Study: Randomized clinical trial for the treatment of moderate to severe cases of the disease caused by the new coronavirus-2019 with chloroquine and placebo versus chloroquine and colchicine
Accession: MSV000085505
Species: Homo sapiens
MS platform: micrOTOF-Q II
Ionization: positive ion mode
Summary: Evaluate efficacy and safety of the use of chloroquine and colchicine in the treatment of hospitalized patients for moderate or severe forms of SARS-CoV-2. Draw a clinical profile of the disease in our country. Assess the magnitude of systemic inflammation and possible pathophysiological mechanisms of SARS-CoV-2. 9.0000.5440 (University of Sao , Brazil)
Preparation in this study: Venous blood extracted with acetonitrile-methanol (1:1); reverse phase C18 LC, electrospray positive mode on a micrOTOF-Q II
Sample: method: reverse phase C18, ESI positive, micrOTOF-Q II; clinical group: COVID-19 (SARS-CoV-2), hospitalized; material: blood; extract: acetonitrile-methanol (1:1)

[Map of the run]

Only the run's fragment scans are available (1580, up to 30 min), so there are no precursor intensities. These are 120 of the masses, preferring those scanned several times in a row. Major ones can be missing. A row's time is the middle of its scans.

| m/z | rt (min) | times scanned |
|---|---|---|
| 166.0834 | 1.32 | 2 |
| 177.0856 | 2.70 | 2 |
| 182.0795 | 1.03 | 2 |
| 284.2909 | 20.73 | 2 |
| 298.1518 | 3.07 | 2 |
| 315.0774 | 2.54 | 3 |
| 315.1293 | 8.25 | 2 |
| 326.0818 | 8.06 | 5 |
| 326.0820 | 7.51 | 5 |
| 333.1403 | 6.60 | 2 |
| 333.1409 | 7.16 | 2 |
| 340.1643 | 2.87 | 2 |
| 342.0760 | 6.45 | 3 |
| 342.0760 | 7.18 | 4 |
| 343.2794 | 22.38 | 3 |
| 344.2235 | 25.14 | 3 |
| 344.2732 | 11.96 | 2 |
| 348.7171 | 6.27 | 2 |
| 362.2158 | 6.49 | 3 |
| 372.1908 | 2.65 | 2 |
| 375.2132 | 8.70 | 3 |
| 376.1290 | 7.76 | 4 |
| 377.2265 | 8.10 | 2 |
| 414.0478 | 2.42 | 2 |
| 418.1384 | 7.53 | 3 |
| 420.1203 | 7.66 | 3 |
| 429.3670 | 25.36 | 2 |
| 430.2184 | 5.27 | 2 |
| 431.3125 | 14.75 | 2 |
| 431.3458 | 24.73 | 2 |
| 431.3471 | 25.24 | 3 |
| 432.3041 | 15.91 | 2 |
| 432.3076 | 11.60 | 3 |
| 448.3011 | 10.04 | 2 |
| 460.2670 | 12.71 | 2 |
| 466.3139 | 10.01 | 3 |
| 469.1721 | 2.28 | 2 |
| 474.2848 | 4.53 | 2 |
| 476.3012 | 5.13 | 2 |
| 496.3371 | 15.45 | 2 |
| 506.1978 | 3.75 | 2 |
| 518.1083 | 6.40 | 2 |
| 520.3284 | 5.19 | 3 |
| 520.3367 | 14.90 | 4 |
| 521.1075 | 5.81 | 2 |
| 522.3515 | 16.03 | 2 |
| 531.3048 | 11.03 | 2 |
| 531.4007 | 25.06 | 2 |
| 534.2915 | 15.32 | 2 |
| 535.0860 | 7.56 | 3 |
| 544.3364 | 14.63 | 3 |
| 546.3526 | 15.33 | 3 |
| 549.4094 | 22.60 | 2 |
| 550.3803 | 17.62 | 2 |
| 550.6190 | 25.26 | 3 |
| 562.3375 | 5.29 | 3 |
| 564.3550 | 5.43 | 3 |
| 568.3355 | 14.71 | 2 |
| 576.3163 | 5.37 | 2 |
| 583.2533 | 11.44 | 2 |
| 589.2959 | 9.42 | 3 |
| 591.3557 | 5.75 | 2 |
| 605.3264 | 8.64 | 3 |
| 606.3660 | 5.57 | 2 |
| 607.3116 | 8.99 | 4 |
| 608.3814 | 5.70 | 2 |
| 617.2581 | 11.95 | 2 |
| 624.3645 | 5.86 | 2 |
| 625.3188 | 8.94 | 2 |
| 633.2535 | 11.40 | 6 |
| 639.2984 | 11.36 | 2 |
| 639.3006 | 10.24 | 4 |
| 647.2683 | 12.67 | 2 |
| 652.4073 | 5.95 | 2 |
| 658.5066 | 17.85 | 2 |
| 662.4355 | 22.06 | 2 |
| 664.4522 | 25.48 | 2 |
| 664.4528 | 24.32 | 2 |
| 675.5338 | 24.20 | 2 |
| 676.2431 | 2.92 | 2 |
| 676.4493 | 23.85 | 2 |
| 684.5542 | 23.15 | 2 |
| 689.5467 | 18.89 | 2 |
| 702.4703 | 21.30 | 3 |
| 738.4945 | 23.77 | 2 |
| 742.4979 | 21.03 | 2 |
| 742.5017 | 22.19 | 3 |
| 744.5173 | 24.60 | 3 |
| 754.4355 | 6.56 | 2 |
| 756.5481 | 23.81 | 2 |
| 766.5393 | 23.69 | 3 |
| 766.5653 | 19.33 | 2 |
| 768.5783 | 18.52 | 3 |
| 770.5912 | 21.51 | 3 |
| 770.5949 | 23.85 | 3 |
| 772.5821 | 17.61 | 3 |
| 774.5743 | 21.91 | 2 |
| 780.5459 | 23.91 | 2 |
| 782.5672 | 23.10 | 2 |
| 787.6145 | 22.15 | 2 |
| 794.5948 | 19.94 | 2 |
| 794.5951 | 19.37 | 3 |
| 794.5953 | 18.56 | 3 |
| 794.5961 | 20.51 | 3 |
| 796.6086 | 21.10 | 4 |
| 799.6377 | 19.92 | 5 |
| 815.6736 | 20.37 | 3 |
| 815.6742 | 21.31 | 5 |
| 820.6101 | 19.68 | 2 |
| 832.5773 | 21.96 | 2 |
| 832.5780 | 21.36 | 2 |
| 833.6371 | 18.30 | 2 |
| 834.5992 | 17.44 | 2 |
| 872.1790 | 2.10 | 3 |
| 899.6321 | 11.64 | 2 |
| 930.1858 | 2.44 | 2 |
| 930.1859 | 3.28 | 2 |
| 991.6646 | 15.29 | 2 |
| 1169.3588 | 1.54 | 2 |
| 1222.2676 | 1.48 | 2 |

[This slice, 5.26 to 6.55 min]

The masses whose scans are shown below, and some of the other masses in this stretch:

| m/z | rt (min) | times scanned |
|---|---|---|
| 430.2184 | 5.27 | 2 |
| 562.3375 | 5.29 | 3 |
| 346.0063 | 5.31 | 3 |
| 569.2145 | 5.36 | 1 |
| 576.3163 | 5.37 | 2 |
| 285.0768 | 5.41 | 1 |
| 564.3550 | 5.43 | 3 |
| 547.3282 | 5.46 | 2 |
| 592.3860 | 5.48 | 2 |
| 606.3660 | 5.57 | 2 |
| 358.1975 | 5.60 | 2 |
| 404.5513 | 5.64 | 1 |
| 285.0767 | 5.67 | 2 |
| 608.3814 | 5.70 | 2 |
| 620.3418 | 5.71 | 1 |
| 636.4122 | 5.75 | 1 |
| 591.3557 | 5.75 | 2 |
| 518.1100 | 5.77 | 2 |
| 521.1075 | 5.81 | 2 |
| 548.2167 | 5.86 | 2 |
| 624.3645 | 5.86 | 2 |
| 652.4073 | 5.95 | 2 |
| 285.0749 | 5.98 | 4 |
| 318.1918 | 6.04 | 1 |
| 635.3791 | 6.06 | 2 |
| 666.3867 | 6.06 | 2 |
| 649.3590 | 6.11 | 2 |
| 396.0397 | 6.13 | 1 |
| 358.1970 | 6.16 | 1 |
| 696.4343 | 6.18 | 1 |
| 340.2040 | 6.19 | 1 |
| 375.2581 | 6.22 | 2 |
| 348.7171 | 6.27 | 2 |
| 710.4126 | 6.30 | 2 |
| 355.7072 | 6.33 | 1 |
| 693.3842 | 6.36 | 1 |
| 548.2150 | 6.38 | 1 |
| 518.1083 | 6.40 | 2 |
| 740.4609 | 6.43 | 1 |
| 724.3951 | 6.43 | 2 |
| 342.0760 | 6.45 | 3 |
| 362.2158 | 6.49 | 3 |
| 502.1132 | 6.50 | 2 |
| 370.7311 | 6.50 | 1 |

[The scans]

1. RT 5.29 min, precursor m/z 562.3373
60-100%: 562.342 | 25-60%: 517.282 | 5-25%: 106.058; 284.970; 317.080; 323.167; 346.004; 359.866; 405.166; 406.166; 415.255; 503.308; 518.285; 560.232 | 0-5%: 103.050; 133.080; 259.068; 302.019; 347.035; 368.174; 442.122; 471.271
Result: Precursor loses C2H7N to 517.282, C3H9NO2 to 471.271.

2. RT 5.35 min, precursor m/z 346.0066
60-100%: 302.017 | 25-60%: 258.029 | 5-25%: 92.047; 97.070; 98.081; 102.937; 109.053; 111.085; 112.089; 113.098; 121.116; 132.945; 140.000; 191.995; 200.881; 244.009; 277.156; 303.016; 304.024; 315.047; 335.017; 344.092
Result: Precursor loses CO2 to 302.017. Ranked ion formulas (unconfirmed): C8H14NO10P2+ 0.18.

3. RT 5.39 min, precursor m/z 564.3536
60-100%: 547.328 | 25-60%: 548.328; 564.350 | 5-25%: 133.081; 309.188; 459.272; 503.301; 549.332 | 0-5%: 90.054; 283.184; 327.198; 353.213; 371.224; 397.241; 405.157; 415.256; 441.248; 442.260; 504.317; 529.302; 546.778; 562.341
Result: Composition C24H54NO13+; not identified further. (p = 0.93). Likely class: Organooxygen compounds.
Annotated peaks: m/z 309.188 C14H29O7+; m/z 503.301 C22H47O12+ loss of C2H7NO; m/z 547.328 C24H51O13+ loss of NH3; m/z 548.328 C23H50NO13+ loss of CH4

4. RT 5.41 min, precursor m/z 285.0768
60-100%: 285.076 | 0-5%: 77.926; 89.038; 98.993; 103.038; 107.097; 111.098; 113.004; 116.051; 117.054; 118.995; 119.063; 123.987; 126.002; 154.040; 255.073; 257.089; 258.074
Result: Low-mass fragments fit 117.054 C5H9O3+, 103.038 C4H7O3+.

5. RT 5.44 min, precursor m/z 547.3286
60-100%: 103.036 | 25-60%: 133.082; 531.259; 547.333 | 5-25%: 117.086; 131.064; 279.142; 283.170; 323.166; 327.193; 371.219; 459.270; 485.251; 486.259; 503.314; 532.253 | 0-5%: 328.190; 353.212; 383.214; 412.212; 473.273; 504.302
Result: Composition C24H51O13+; not identified further. A better scan would help confirm this. Much of the strong signal is not assigned to this ion.

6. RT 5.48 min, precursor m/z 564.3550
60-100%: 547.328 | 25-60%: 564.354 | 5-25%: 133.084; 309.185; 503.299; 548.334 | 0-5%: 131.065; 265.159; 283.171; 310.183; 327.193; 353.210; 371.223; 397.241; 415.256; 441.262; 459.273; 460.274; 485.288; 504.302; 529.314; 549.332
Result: Best ion formula, uncertain: C24H54NO13+. This ion alone may not settle the call. (p = 0.58).
Annotated peaks: m/z 309.185 C21H25O2+; m/z 547.328 C24H51O13+ loss of NH3; m/z 564.354 precursor

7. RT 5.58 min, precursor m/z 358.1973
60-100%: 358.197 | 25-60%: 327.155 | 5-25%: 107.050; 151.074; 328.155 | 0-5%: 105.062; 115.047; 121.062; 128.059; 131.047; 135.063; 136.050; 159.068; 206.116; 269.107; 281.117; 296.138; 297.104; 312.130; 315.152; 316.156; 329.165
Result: Best ion formula, uncertain: C21H28NO4+. A better scan would help confirm this. (p = 0.84).
Annotated peaks: m/z 107.050 C7H7O+; m/z 131.047 C9H7O+; m/z 135.063 C5H11O4+; m/z 151.074 C9H11O2+; m/z 206.116 C12H16NO2+; m/z 281.117 C18H17O3+; m/z 327.155 C20H23O4+ loss of CH5N; m/z 328.155 C19H22NO4+ loss of C2H6; m/z 358.197 precursor

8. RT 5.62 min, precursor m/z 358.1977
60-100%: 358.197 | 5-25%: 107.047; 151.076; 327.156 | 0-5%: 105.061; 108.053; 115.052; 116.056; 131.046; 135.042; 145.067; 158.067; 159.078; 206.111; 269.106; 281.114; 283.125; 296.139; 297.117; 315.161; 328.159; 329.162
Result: Best ion formula, uncertain: C21H28NO4+. (p = 0.87).
Annotated peaks: m/z 115.052 C9H7+; m/z 151.076 C9H11O2+; m/z 281.114 C18H17O3+; m/z 315.161 C19H23O4+ loss of C2H5N; m/z 327.156 C20H23O4+ loss of CH5N; m/z 358.197 precursor

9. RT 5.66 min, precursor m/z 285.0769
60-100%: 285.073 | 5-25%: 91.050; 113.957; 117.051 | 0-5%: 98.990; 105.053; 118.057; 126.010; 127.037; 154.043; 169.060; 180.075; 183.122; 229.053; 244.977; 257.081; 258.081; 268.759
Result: Precursor loses CO to 257.081. Low-mass fragments fit 105.053 C4H9O3+.

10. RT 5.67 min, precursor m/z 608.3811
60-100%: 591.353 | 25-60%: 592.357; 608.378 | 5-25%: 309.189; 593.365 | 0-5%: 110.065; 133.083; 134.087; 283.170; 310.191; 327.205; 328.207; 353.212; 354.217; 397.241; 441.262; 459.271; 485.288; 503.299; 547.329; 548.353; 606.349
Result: Likely HO-PEG13-OH, OCCOCCOCCOCCOCCOCCOCCOCCOCCOCCOCCOCCOCCO (C26H54O14, [M+NH4]+). (p = 0.74).
Annotated peaks: m/z 309.189 C14H29O7+ (*CCOCCOCCOCCOCCOCCOCCO); m/z 591.353 C26H55O14+ loss of NH3; m/z 608.378 precursor
Candidates for C26H54O14 [M+NH4]+, with the chance of each: HO-PEG13-OH, OCCOCCOCCOCCOCCOCCOCCOCCOCCOCCOCCOCCOCCO: 0.74; other: 0.26

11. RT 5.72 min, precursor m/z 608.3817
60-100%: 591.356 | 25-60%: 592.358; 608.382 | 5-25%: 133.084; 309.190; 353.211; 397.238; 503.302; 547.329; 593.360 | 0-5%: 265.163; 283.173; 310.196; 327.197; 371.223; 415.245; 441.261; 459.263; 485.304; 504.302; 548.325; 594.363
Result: Likely HO-PEG13-OH, OCCOCCOCCOCCOCCOCCOCCOCCOCCOCCOCCOCCOCCO (C26H54O14, [M+NH4]+). (p = 0.75).
Annotated peaks: m/z 309.190 C14H29O7+ (*CCOCCOCCOCCOCCOCCOCCO); m/z 503.302 C22H47O12+ (*OCCOCCOCCOCCOCCOCCOCCOCCOCCOCCOCCO); m/z 547.329 C24H51O13+ (*OCCOCCOCCOCCOCCOCCOCCOCCOCCOCCOCCOCCO); m/z 591.356 C26H55O14+ loss of NH3; m/z 608.382 precursor
Candidates for C26H54O14 [M+NH4]+, with the chance of each: HO-PEG13-OH, OCCOCCOCCOCCOCCOCCOCCOCCOCCOCCOCCOCCOCCO: 0.75; other: 0.25

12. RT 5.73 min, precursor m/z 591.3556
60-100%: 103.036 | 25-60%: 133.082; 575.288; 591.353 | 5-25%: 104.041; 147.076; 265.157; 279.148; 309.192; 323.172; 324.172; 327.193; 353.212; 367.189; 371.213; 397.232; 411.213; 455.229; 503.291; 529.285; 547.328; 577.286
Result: Appears at about the same time as scan 10, and together they fit one molecule, C26H54O14, as [M+NH4]+ there and [M+H]+ here. That would make the ion C26H55O14+.

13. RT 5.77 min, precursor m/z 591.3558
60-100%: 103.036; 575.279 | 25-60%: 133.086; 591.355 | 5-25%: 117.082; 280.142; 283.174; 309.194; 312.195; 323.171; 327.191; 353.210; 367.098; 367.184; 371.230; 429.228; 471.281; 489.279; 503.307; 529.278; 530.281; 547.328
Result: Appears at about the same time as scan 10, and together they fit one molecule, C26H54O14, as [M+NH4]+ there and [M+H]+ here. The ion is then C26H55O14+.

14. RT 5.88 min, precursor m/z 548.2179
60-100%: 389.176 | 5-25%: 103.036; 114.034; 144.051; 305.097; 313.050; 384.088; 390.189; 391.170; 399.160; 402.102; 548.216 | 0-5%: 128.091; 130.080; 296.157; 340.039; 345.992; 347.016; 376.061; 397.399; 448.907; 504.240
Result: Not annotated.

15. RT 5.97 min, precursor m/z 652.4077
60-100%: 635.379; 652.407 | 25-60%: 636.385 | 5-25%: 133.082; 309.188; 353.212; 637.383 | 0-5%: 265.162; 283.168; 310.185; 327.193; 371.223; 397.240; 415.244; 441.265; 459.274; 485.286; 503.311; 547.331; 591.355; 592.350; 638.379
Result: Likely HO-PEG14-OH, OCCOCCOCCOCCOCCOCCOCCOCCOCCOCCOCCOCCOCCOCCO (C28H58O15, [M+NH4]+). (p = 0.77). Likely class: Organooxygen compounds.
Annotated peaks: m/z 309.188 C14H29O7+ (*CCOCCOCCOCCOCCOCCOCCO); m/z 353.212 C23H29O3+; m/z 591.355 C26H55O14+ (*OCCOCCOCCOCCOCCOCCOCCOCCOCCOCCOCCOCCOCCO); m/z 635.379 C28H59O15+ loss of NH3; m/z 652.407 precursor
Candidates for C28H58O15 [M+NH4]+, with the chance of each: HO-PEG14-OH, OCCOCCOCCOCCOCCOCCOCCOCCOCCOCCOCCOCCOCCOCCO: 0.77; other: 0.23

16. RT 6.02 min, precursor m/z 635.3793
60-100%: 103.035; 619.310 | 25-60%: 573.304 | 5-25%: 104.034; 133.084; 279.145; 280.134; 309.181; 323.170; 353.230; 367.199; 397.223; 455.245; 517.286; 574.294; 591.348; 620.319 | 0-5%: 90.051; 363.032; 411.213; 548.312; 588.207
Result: Best ion formula, uncertain: C28H59O15+. This ion alone may not settle the call. Much of the strong signal is not assigned to this ion.

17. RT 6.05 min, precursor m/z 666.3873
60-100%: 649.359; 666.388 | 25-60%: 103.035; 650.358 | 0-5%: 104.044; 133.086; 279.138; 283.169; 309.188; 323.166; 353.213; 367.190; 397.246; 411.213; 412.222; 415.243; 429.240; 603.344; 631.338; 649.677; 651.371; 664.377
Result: Best ion formula, uncertain: C28H60NO16+. (p = 0.53).
Annotated peaks: m/z 309.188 C14H29O7+; m/z 649.359 C28H57O16+ loss of NH3; m/z 650.358 C27H56NO16+ loss of CH4; m/z 666.388 precursor

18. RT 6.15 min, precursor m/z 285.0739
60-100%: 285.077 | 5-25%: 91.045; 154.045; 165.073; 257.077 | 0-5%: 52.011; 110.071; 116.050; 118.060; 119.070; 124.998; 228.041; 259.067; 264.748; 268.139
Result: Precursor loses CO to 257.077. Low-mass fragments fit 119.070 C5H11O3+.

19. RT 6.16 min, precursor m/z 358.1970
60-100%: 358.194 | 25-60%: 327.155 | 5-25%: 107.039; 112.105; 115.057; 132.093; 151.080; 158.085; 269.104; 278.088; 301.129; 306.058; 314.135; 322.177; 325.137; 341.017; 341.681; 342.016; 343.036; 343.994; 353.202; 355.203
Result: Precursor loses CH5N to 327.155, 2 H2O to 322.177.

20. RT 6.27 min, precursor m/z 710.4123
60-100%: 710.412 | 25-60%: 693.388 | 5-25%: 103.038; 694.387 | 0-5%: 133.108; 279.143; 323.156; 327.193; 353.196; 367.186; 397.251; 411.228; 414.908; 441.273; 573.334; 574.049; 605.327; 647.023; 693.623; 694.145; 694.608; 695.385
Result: Precursor loses NH3 to 693.388. Low-mass fragments fit 103.038 C4H7O3+. Ranked ion formulas (unconfirmed): C43H56N3O6+ 0.16; C37H60NO12+ 0.11.

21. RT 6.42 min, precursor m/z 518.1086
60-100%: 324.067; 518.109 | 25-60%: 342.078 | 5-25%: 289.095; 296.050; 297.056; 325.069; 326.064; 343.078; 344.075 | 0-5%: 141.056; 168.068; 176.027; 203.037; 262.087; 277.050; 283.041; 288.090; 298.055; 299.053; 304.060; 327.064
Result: Tentatively 1-hydroxymidazolam beta-glucuronide, O=C(O)C1OC(OCc2ncc3n2-c2ccc(Cl)cc2C(c2ccccc2F)=NC3)C(O)C(O)C1O or a related isomer (C24H21ClFN3O7, [M+H]+). (p = 0.66). Likely class: Benzodiazepines.
Annotated peaks: m/z 168.068 C5H12ClFN3+; m/z 344.075 C17H14NO7+; m/z 518.109 precursor

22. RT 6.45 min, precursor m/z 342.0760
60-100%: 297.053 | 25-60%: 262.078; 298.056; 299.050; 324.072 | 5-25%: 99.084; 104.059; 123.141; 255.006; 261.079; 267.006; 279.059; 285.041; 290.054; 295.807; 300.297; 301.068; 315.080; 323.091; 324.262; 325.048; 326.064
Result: Precursor loses NH3 to 325.048, CH3NO to 297.053.

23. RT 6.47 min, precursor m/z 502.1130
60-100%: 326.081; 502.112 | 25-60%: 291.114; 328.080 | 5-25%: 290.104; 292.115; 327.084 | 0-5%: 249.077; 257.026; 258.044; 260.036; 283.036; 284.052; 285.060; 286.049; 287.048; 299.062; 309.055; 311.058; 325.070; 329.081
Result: [M+H]+ of C24H21ClFN3O6; best candidate, uncertain: Cc1n2c(c[n+]1C1OC(C(=O)[O-])C(O)C(O)C1O)CN=C(c1ccccc1F)c1cc(Cl)ccc1-2. (p = 0.68). Likely class: Benzodiazepines.
Candidates for C24H21ClFN3O6 [M+H]+, with the chance of each: Cc1n2c(c[n+]1C1OC(C(=O)[O-])C(O)C(O)C1O)CN=C(c1ccccc1F)c1cc(Cl)ccc1-2: 0.68; other: 0.32

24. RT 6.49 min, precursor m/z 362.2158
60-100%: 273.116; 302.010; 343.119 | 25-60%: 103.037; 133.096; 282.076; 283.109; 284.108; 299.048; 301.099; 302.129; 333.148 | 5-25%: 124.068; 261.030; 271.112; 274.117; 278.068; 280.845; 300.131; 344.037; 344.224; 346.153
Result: Low-mass fragments fit 133.096 C5H13N2O2+, 103.037 C4H7O3+.

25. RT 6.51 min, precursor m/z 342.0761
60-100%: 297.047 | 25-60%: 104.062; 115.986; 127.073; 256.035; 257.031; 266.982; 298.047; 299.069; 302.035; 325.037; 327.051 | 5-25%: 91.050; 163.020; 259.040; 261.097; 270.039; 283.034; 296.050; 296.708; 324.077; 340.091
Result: Precursor loses HNCO to 299.069.

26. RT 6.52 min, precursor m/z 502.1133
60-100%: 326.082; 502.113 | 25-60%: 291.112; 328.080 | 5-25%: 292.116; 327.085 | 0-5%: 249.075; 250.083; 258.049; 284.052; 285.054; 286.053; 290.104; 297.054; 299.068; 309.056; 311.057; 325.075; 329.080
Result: [M+H]+ of C24H21ClFN3O6; best candidate, uncertain: Cc1n2c(c[n+]1C1OC(C(=O)[O-])C(O)C(O)C1O)CN=C(c1ccccc1F)c1cc(Cl)ccc1-2. (p = 0.68). Likely class: Benzodiazepines.
Annotated peaks: m/z 328.080 C17H14NO6+; m/z 502.113 precursor
Candidates for C24H21ClFN3O6 [M+H]+, with the chance of each: Cc1n2c(c[n+]1C1OC(C(=O)[O-])C(O)C(O)C1O)CN=C(c1ccccc1F)c1cc(Cl)ccc1-2: 0.68; other: 0.32

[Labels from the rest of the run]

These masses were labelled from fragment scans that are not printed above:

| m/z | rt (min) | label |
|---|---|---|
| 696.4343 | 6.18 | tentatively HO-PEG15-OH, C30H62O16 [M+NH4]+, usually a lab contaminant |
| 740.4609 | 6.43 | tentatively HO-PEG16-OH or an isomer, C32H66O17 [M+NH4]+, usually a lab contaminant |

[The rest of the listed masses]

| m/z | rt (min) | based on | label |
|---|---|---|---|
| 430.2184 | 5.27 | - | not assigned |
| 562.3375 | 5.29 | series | probably a PEG-type polymer or detergent, in a series with steps of C2H4O |
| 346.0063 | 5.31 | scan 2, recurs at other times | not assigned (perhaps background, or a peak's tail) |
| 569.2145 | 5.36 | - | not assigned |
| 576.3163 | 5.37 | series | probably a PEG-type polymer or detergent, in a series with steps of C2H4O |
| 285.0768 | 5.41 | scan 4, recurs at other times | not assigned (perhaps background, or a peak's tail) |
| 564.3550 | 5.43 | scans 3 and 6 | C24H54NO13+, in a PEG-type series, so probably a contaminant |
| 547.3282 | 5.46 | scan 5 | probably C24H51O13+ (the spectrum may be mixed), in a PEG-type series, so probably a contaminant |
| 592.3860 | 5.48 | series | probably a PEG-type polymer or detergent, in a series with steps of C2H4O |
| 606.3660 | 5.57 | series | probably a PEG-type polymer or detergent, in a series with steps of C2H4O |
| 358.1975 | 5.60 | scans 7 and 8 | tentatively C21H28NO4+ |
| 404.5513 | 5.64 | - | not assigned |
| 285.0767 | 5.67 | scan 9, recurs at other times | not assigned (perhaps background, or a peak's tail) |
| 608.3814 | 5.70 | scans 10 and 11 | likely HO-PEG13-OH, C26H54O14 [M+NH4]+, usually a lab contaminant |
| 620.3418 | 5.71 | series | probably a PEG-type polymer or detergent, in a series with steps of C2H4O |
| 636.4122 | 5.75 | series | probably a PEG-type polymer or detergent, in a series with steps of C2H4O |
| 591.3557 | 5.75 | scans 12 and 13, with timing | probably [M+H]+ of the molecule that gives 608.3814 (likely HO-PEG13-OH), usually a lab contaminant |
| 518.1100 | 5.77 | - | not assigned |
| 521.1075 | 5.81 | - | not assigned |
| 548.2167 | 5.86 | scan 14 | not assigned |
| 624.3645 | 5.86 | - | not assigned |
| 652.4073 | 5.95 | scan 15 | likely HO-PEG14-OH, C28H58O15 [M+NH4]+, usually a lab contaminant |
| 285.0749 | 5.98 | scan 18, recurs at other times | not assigned (perhaps background, or a peak's tail) |
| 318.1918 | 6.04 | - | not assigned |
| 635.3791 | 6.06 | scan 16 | tentatively C28H59O15+ (the spectrum may be mixed), in a PEG-type series, so probably a contaminant |
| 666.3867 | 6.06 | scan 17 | tentatively C28H60NO16+ |
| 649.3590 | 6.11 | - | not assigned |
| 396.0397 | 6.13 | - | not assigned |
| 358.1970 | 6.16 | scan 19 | not assigned |
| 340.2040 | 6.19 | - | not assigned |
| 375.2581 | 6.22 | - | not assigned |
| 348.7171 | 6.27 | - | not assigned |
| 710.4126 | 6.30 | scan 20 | not assigned |
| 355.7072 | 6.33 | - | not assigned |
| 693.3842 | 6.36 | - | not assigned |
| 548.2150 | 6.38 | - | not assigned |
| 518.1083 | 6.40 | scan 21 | tentatively 1-hydroxymidazolam beta-glucuronide or an isomer, C24H21ClFN3O7 [M+H]+ |
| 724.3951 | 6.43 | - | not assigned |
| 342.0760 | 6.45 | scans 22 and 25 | not assigned |
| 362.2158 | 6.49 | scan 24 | not assigned |
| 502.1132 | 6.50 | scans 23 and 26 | tentatively Cc1n2c(c[n+]1C1OC(C(=O)[O-])C(O)C(O)C1O)CN=C(c1ccccc1F)c1cc(Cl)ccc1-2, C24H21ClFN3O6 [M+H]+ |
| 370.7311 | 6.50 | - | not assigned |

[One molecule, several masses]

- At 5.70 min, 2 masses probably come from one molecule, likely HO-PEG13-OH (C26H54O14), usually a lab contaminant: 608.3814 [M+NH4]+ and 591.3557 [M+H]+.